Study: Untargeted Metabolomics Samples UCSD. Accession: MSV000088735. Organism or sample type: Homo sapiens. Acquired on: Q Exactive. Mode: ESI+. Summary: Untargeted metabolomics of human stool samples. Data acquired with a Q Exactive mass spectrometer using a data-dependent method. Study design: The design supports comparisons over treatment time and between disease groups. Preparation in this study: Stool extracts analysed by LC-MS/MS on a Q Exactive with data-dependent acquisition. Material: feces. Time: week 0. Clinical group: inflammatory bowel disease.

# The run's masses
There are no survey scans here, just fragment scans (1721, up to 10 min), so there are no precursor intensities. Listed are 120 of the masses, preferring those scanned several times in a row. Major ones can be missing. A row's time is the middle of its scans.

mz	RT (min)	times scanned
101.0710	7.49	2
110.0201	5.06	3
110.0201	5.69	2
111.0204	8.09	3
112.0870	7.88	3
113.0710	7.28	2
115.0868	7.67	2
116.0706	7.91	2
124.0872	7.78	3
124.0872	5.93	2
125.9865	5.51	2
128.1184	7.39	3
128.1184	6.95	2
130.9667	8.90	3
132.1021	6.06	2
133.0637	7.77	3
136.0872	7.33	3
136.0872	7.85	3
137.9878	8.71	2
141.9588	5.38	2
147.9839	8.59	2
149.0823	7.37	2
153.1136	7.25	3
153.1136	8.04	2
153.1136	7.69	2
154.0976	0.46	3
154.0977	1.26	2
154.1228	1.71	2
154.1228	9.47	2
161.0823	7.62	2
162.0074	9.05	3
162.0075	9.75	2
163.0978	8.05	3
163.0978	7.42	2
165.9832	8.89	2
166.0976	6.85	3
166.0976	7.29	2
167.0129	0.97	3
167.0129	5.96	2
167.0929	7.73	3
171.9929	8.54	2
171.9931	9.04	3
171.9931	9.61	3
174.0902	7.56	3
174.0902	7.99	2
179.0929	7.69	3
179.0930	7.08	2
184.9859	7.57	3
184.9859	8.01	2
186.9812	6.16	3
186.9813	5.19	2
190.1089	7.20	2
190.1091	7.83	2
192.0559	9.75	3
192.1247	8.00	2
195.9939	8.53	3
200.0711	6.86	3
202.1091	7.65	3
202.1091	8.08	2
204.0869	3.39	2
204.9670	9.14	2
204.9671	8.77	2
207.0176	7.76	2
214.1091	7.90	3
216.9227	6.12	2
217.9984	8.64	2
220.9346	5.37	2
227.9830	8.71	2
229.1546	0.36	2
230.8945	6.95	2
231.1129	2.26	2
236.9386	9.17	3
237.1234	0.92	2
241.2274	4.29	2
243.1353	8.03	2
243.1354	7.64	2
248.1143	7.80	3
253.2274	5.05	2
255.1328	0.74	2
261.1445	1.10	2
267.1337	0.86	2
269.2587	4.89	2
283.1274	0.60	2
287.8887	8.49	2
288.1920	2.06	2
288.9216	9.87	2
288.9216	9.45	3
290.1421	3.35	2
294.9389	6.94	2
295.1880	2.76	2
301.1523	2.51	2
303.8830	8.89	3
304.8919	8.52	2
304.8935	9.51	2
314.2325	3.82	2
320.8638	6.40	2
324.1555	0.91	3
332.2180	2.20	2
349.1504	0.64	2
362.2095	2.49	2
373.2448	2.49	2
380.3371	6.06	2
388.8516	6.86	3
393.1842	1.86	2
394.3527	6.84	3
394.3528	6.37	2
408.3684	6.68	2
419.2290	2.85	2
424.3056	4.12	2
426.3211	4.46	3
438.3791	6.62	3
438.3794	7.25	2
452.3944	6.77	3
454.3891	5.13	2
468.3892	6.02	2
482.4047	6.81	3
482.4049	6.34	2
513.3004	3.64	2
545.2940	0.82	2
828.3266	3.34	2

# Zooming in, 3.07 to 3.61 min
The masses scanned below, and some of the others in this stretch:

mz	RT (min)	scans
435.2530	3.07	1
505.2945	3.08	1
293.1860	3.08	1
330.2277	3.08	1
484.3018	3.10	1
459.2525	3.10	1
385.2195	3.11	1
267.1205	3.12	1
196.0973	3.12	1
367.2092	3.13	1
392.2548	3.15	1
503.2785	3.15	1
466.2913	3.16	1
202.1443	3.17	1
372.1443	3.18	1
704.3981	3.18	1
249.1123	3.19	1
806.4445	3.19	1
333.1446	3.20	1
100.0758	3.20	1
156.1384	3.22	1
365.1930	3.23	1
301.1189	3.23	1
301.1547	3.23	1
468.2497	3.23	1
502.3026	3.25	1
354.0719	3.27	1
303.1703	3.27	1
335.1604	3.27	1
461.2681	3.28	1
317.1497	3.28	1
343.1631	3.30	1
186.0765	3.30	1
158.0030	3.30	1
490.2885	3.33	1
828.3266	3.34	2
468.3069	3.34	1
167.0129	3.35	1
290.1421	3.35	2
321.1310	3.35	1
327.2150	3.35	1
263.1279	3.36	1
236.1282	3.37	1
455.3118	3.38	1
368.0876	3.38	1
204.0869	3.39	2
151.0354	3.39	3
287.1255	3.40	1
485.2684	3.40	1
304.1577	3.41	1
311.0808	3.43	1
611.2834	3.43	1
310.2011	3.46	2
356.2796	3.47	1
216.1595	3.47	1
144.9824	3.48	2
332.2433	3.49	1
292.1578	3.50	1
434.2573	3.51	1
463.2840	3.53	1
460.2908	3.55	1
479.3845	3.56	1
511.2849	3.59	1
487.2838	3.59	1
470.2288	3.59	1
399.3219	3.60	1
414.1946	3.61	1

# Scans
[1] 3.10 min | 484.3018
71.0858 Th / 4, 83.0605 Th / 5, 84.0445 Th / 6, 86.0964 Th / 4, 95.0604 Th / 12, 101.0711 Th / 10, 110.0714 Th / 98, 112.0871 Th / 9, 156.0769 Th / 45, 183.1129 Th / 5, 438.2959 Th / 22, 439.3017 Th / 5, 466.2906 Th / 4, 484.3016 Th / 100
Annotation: Likely formula C24H41N3O7 ([M+H]+, ion C24H42N3O7+). Class: Carboxylic acids and derivatives. This scan alone may not settle the call.

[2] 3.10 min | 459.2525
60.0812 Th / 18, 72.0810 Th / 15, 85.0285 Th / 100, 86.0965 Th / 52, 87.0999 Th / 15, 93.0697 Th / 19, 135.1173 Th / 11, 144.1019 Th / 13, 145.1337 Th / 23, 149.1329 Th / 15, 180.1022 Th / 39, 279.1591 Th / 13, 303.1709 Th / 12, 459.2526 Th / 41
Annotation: Formula candidates: C22H39N2O6S+, score 0.32. By mass alone: 145.1337 C7H17N2O+, 93.0697 C7H9+, 86.0965 C5H12N+, 85.0285 C4H5O2+, 60.0812 C3H10N+. Commonly read as 86.0965 (leucine or isoleucine immonium), 85.0285 (the acylcarnitine marker), though other structures fit.

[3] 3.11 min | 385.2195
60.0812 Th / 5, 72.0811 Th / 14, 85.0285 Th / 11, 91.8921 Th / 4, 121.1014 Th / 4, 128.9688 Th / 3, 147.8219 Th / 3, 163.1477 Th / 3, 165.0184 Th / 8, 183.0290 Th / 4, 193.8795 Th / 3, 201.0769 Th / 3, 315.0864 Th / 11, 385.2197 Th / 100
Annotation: By mass alone: 121.1014 C9H13+, 85.0285 C4H5O2+, 72.0811 C4H10N+, 60.0812 C3H10N+. Commonly read as 85.0285 (the acylcarnitine marker), though other structures fit.

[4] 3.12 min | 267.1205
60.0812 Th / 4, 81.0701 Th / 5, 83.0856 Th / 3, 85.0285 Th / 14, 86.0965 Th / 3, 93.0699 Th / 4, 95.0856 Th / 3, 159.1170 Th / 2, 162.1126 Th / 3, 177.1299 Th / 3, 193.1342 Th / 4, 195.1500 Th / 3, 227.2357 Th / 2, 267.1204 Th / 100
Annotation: By mass alone: 95.0856 C7H11+, 93.0699 C7H9+, 85.0285 C4H5O2+, 81.0701 C6H9+, 60.0812 C3H10N+. Commonly read as 85.0285 (the acylcarnitine marker), though other structures fit.

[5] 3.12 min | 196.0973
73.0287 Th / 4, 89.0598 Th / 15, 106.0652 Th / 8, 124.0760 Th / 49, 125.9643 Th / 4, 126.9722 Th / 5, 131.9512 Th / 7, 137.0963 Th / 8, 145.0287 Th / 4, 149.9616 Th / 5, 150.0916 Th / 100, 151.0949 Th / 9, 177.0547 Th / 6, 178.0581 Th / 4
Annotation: Peaks explained: 150.0916 C9H12NO+, 124.0760 C7H10NO+, 89.0598 C4H9O2+. Likely formula C10H13NO3 ([M+H]+, ion C10H14NO3+).

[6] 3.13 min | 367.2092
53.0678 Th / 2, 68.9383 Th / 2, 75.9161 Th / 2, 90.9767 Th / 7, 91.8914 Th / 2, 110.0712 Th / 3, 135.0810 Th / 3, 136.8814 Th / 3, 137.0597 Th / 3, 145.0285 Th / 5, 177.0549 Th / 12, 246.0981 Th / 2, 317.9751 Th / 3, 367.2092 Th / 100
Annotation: Composition C18H32NaO6+; not identified further. Another ion of the same compound would help confirm this.

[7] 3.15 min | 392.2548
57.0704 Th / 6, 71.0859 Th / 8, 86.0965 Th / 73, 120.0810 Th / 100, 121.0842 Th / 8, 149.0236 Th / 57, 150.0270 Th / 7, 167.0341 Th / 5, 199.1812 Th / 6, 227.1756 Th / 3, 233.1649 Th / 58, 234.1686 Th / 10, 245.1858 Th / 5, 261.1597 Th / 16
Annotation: Likely formula C21H33N3O4 ([M+H]+, ion C21H34N3O4+).
Structure candidates for C21H33N3O4 [M+H]+, most likely first: 0.09 Ile-Phe-Ile, CCC(C)C(N)C(=O)NC(Cc1ccccc1)C(=O)NC(C(=O)O)C(C)CC; 0.07 Leu-Phe-Ile, CCC(C)C(NC(=O)C(Cc1ccccc1)NC(=O)C(N)CC(C)C)C(=O)O; 0.05 Leu-Phe-Leu, CC(C)CC(N)C(=O)NC(Cc1ccccc1)C(=O)NC(CC(C)C)C(=O)O; 0.03 Ile-Phe-Leu, CCC(C)C(N)C(=O)NC(Cc1ccccc1)C(=O)NC(CC(C)C)C(=O)O; 0.76 something else

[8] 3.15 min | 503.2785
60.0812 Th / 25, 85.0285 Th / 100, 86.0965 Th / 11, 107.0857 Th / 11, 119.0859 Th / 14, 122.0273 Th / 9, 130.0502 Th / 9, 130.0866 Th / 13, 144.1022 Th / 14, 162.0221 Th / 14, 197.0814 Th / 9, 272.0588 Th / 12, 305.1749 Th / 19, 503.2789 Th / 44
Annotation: Formula candidates: C24H43N2O7S+, score 0.31. By mass alone: 144.1022 C7H14NO2+, 130.0866 C6H12NO2+, 119.0859 C9H11+, 85.0285 C4H5O2+, 60.0812 C3H10N+. Commonly read as 85.0285 (the acylcarnitine marker), though other structures fit.

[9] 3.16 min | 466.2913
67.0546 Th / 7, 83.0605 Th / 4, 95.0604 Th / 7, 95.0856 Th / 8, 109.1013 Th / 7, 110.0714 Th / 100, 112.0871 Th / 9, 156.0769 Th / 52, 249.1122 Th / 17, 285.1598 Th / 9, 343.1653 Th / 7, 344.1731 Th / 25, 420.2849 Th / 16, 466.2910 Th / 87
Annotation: Appears at about the same time as scan 1, and together they fit one molecule, C24H41N3O7, as [M+H]+ there and [M+H-H2O]+ here. That would make the ion C24H40N3O6+.

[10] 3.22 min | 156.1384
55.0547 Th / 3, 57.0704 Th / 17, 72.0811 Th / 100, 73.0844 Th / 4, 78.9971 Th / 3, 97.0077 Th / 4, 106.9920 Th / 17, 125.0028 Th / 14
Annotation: Likely formula C9H17NO ([M+H]+, ion C9H18NO+).

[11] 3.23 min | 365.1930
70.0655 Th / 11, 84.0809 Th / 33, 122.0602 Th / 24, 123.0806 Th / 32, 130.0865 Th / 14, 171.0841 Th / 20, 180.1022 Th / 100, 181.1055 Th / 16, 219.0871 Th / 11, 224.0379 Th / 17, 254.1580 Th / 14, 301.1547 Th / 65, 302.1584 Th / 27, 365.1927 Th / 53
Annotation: Likely formula C16H32N2O3S2 ([M+H]+, ion C16H33N2O3S2+). This scan alone may not settle the call.
Structure candidates for C16H32N2O3S2 [M+H]+, most likely first: 0.13 CSCCC(CCCCC(=O)NCCCCC(N)C(=O)O)SC (in silico); 0.87 something else

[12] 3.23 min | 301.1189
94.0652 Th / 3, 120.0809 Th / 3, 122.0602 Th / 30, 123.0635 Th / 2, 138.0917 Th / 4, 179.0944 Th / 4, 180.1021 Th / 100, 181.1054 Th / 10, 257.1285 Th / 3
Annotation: Fragment formulas: 180.1021 C10H14NO2+, 138.0917 C8H12NO+, 122.0602 C7H8NO+. Best ion formula, uncertain: C16H17N2O4+.

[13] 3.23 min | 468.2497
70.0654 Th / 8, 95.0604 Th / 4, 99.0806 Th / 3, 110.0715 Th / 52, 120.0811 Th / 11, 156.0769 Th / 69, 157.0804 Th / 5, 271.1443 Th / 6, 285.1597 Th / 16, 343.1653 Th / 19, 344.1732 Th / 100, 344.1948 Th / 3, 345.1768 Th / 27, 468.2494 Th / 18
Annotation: Formula candidates: C26H34N3O5+, score 0.62. If right, neutral C26H33N3O5, [M+H]+. By mass alone: 156.0769 C6H10N3O2+, 120.0811 C8H10N+, 110.0715 C5H8N3+, 70.0654 C4H8N+. Commonly read as 110.0715 (histidine immonium), though other structures fit.

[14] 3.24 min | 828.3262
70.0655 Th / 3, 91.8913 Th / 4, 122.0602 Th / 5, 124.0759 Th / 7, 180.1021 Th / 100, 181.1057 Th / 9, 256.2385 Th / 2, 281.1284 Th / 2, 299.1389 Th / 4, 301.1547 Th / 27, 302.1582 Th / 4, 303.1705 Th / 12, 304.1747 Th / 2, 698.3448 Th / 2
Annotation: By mass alone: 124.0759 C7H10NO+, 122.0602 C7H8NO+.

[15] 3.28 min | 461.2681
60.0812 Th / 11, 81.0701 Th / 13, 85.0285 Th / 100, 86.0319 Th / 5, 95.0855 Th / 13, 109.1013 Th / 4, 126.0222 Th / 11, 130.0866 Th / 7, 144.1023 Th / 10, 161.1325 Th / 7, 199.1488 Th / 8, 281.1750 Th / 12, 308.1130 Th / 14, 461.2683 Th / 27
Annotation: Formula candidates: C22H41N2O6S+, score 0.52. By mass alone: 144.1023 C7H14NO2+, 95.0855 C7H11+, 85.0285 C4H5O2+, 81.0701 C6H9+, 60.0812 C3H10N+. Commonly read as 85.0285 (the acylcarnitine marker), though other structures fit.

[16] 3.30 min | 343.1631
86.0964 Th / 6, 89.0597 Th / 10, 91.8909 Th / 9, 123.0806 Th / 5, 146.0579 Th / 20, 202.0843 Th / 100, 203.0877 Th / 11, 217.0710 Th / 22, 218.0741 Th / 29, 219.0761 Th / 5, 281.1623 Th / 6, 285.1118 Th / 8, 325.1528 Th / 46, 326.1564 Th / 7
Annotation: Best ion formula, uncertain: C17H24N2NaO4+.

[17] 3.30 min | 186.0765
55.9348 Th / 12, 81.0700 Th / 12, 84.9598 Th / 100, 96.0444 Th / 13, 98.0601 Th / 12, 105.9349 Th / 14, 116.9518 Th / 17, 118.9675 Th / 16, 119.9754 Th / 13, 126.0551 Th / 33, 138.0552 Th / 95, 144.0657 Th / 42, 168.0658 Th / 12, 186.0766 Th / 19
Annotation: Composition C8H12NO4+; not identified further.

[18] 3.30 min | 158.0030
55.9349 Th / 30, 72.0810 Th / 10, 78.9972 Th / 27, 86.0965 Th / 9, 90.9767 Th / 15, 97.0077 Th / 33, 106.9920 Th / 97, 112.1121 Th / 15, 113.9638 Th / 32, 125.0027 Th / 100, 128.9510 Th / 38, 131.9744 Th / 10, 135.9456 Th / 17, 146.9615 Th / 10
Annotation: No annotation.

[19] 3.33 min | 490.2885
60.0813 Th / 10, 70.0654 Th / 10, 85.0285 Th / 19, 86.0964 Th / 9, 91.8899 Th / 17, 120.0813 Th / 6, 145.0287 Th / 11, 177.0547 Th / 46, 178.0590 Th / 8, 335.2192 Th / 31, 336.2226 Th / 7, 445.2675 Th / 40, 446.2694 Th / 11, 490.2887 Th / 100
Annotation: Likely formula C24H41N3O6 ([M+Na]+, ion C24H41N3NaO6+). Another ion of the same compound would help confirm this.

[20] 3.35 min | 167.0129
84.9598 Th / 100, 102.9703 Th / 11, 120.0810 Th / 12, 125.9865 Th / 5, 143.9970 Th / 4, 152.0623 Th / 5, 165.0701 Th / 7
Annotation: Probably not a sample metabolite as such: calcium adduct ion, CaC5H7N2O2+.

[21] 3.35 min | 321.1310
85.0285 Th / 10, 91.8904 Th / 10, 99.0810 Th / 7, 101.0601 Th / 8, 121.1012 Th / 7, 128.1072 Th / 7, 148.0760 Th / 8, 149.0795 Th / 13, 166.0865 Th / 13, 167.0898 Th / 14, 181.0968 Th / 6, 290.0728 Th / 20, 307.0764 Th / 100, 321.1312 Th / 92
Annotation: Best ion formula, uncertain: C12H26KO7+. Another ion of the same compound would help confirm this. Much of the strong signal is not assigned to this ion.

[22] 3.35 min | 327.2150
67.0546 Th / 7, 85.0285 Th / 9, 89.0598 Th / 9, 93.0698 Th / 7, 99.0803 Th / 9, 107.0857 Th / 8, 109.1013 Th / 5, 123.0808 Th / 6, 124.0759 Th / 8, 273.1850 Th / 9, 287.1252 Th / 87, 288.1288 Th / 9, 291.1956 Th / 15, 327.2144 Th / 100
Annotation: By mass alone: 124.0759 C7H10NO+, 107.0857 C8H11+, 99.0803 C6H11O+, 89.0598 C4H9O2+, 85.0285 C4H5O2+.

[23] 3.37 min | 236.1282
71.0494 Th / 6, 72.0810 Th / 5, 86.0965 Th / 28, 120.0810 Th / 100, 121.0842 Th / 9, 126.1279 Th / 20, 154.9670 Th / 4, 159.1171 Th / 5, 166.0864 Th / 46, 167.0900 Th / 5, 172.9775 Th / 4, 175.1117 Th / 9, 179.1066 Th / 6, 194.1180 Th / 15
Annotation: [M+H]+ of C13H17NO3, probably Phe-C4:0, CCCC(=O)NC(Cc1ccccc1)C(=O)O.
Structure candidates for C13H17NO3 [M+H]+, most likely first: 0.73 Phe-C4:0, CCCC(=O)NC(Cc1ccccc1)C(=O)O; 0.05 2-(2-methylpropanoylamino)-3-phenylpropanoic acid, CC(C)C(=O)NC(Cc1ccccc1)C(=O)O; 0.22 something else

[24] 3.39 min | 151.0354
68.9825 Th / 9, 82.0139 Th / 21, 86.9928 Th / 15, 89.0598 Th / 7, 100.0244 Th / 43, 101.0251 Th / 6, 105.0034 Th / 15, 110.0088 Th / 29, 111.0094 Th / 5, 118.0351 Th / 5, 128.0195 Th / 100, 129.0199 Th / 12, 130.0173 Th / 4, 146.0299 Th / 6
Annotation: Probably not a sample metabolite as such: magnesium adduct ion, MgC5H7N2O2+.

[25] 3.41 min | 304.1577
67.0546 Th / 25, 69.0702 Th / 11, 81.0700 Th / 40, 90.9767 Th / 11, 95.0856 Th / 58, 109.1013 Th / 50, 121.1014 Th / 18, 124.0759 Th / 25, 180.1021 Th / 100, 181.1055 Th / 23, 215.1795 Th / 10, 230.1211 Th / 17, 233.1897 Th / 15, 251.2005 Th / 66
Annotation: Likely formula C14H25NO4S ([M+H]+, ion C14H26NO4S+).

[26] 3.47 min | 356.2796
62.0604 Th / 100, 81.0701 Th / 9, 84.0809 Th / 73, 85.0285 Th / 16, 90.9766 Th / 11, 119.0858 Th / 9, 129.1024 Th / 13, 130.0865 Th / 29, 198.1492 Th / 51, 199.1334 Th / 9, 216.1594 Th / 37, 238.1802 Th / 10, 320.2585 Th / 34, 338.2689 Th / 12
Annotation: Assigned product ions: 216.1594 C11H22NO3+, 198.1492 C11H20NO2+, 84.0809 C5H10N+, 62.0604 C2H8NO+. Tentatively the lipid NAE 18:2;O2 (C20H37NO4, [M+H]+).

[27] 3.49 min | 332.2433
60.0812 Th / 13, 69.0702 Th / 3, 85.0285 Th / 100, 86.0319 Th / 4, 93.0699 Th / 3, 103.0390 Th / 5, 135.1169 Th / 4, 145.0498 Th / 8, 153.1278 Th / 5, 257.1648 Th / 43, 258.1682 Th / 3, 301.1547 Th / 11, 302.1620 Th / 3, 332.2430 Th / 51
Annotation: [M+H]+ of CAR 10:0;O, C17H33NO5 (rule-based lipid annotation). The places of the oxygens and of any double bond are not determined.

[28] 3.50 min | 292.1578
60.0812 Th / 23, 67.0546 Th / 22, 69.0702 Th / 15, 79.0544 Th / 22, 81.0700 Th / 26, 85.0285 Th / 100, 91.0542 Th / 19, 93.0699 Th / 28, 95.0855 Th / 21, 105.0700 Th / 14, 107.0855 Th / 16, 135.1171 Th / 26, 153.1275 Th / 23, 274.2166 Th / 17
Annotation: Fragments: 153.1275 C10H17O+, 135.1171 C10H15+, 93.0699 C7H9+, 85.0285 C4H5O2+, 81.0700 C6H9+, 60.0812 C3H10N+. Ion C13H26NO4S+; neutral C13H25NO4S, RDBE 2; structure open.

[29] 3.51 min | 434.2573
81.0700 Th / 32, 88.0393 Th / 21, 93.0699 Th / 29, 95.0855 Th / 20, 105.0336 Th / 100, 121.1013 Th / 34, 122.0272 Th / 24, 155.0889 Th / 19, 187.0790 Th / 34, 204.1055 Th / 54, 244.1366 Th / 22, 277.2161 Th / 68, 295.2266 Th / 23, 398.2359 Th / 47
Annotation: Fragments: 277.2161 C18H29O2+, 105.0336 C7H5O+. Likely formula C21H39NO6S ([M+H]+, ion C21H40NO6S+).

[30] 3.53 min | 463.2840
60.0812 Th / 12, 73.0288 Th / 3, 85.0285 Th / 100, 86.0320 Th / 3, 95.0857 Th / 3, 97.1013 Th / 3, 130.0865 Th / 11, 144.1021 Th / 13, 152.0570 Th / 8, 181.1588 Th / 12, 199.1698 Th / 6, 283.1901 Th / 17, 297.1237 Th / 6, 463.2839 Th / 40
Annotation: Formula candidates: C22H43N2O6S+, score 0.17. By mass alone: 144.1021 C7H14NO2+, 130.0865 C6H12NO2+, 85.0285 C4H5O2+, 60.0812 C3H10N+. Commonly read as 85.0285 (the acylcarnitine marker), though other structures fit.

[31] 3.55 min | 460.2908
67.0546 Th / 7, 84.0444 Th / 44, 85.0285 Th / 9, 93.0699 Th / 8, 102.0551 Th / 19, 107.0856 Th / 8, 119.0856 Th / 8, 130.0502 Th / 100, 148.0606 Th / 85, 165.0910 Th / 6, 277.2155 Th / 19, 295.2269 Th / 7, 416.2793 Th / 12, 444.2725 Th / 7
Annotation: Likely formula C23H41NO8 ([M+H]+, ion C23H42NO8+). Class: Carboxylic acids and derivatives.

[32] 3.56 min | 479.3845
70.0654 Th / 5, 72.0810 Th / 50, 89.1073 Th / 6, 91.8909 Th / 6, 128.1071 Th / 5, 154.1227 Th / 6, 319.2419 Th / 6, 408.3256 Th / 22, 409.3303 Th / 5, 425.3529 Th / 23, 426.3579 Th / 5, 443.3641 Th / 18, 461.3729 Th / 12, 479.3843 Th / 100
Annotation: C28H50N2O4, [M+H]+: Putrescine-CA or an isomer (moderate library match). C(CC(=O)NCCCCN)C(C)C1CCC2C3C(O)CC4CC(O)CCC4(C)C3CC(O)C12C

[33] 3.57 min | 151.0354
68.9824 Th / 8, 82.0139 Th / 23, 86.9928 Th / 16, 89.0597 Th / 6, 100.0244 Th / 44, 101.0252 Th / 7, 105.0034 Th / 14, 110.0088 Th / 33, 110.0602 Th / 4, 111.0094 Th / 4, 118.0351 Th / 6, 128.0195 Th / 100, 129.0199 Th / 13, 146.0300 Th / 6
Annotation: Probably not a sample metabolite as such: magnesium adduct ion, MgC5H7N2O2+.

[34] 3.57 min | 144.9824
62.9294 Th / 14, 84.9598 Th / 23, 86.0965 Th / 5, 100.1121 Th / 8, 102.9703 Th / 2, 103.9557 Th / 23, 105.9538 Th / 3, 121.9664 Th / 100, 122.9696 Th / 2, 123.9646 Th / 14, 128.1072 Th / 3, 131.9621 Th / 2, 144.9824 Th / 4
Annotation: Likely inorganic or metal-containing ion.

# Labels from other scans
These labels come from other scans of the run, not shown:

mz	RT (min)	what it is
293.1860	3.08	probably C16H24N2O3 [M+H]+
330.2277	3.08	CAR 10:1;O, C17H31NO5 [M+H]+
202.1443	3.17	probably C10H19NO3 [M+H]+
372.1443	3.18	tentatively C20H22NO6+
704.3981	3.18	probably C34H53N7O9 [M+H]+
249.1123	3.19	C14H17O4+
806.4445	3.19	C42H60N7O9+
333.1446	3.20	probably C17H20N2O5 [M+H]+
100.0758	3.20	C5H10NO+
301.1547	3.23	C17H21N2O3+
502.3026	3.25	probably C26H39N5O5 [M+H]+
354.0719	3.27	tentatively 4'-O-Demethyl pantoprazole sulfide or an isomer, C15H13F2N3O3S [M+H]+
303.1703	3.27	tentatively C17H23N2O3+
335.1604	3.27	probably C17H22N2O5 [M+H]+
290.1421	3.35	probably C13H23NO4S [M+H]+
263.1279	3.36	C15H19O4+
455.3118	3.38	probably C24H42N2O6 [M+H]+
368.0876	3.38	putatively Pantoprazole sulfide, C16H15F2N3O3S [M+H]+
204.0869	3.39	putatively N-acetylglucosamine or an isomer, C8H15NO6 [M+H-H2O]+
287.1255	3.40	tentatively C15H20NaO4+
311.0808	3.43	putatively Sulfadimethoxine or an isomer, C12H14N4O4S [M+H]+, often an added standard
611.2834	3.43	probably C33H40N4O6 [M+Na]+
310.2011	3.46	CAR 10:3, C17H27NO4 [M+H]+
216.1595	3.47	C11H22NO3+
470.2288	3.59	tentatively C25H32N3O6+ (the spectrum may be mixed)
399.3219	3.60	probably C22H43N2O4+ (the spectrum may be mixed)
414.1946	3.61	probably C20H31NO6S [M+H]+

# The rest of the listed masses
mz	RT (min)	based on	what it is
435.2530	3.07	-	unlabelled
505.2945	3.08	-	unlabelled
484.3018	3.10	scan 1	probably C24H41N3O7 [M+H]+
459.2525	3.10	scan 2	unlabelled
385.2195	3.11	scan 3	unlabelled
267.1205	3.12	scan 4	unlabelled
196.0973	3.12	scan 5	probably C10H13NO3 [M+H]+
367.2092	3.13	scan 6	probably C18H32NaO6+
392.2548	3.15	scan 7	probably C21H33N3O4 [M+H]+
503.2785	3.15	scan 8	unlabelled
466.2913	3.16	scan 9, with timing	probably [M+H-H2O]+ of the molecule that gives 484.3018 (C24H41N3O7)
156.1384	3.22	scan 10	probably C9H17NO [M+H]+
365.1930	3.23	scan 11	probably C16H32N2O3S2 [M+H]+
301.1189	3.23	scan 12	tentatively C16H17N2O4+
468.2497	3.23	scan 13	unlabelled
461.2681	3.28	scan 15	unlabelled
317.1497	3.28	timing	probably [M+H-H2O]+ of the molecule that gives 335.1604 (C17H22N2O5)
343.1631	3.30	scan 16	tentatively C17H24N2NaO4+
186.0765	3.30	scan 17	C8H12NO4+
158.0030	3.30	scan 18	unlabelled
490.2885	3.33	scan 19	probably C24H41N3O6 [M+Na]+
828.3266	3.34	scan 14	unlabelled
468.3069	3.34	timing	probably [M+H]+ of the molecule that gives 490.2885 (C24H41N3O6)
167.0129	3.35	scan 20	probably a calcium adduct ion
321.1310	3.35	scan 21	tentatively C12H26KO7+ (the spectrum may be mixed)
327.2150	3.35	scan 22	unlabelled
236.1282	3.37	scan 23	likely Phe-C4:0, C13H17NO3 [M+H]+
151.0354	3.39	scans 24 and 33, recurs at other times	probably a magnesium adduct ion (perhaps background, or a peak's tail)
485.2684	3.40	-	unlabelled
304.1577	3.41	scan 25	probably C14H25NO4S [M+H]+
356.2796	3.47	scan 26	tentatively NAE 18:2;O2, C20H37NO4 [M+H]+
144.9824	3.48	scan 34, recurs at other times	probably an inorganic or metal-containing ion (perhaps background, or a peak's tail)
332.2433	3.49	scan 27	CAR 10:0;O, C17H33NO5 [M+H]+
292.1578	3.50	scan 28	C13H26NO4S+
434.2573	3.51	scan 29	probably C21H39NO6S [M+H]+
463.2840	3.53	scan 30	unlabelled
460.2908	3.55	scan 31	probably C23H41NO8 [M+H]+
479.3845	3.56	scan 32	tentatively Putrescine-CA or an isomer, C28H50N2O4 [M+H]+
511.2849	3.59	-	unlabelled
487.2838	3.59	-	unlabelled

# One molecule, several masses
- At 3.10 min, 2 masses probably come from one molecule, C24H41N3O7: 484.3018 [M+H]+ and 466.2913 [M+H-H2O]+.
- At 3.27 min, 2 masses probably come from one molecule, C17H22N2O5: 335.1604 [M+H]+ and 317.1497 [M+H-H2O]+.
- At 3.33 min, 2 masses probably come from one molecule, C24H41N3O6: 490.2885 [M+Na]+ and 468.3069 [M+H]+.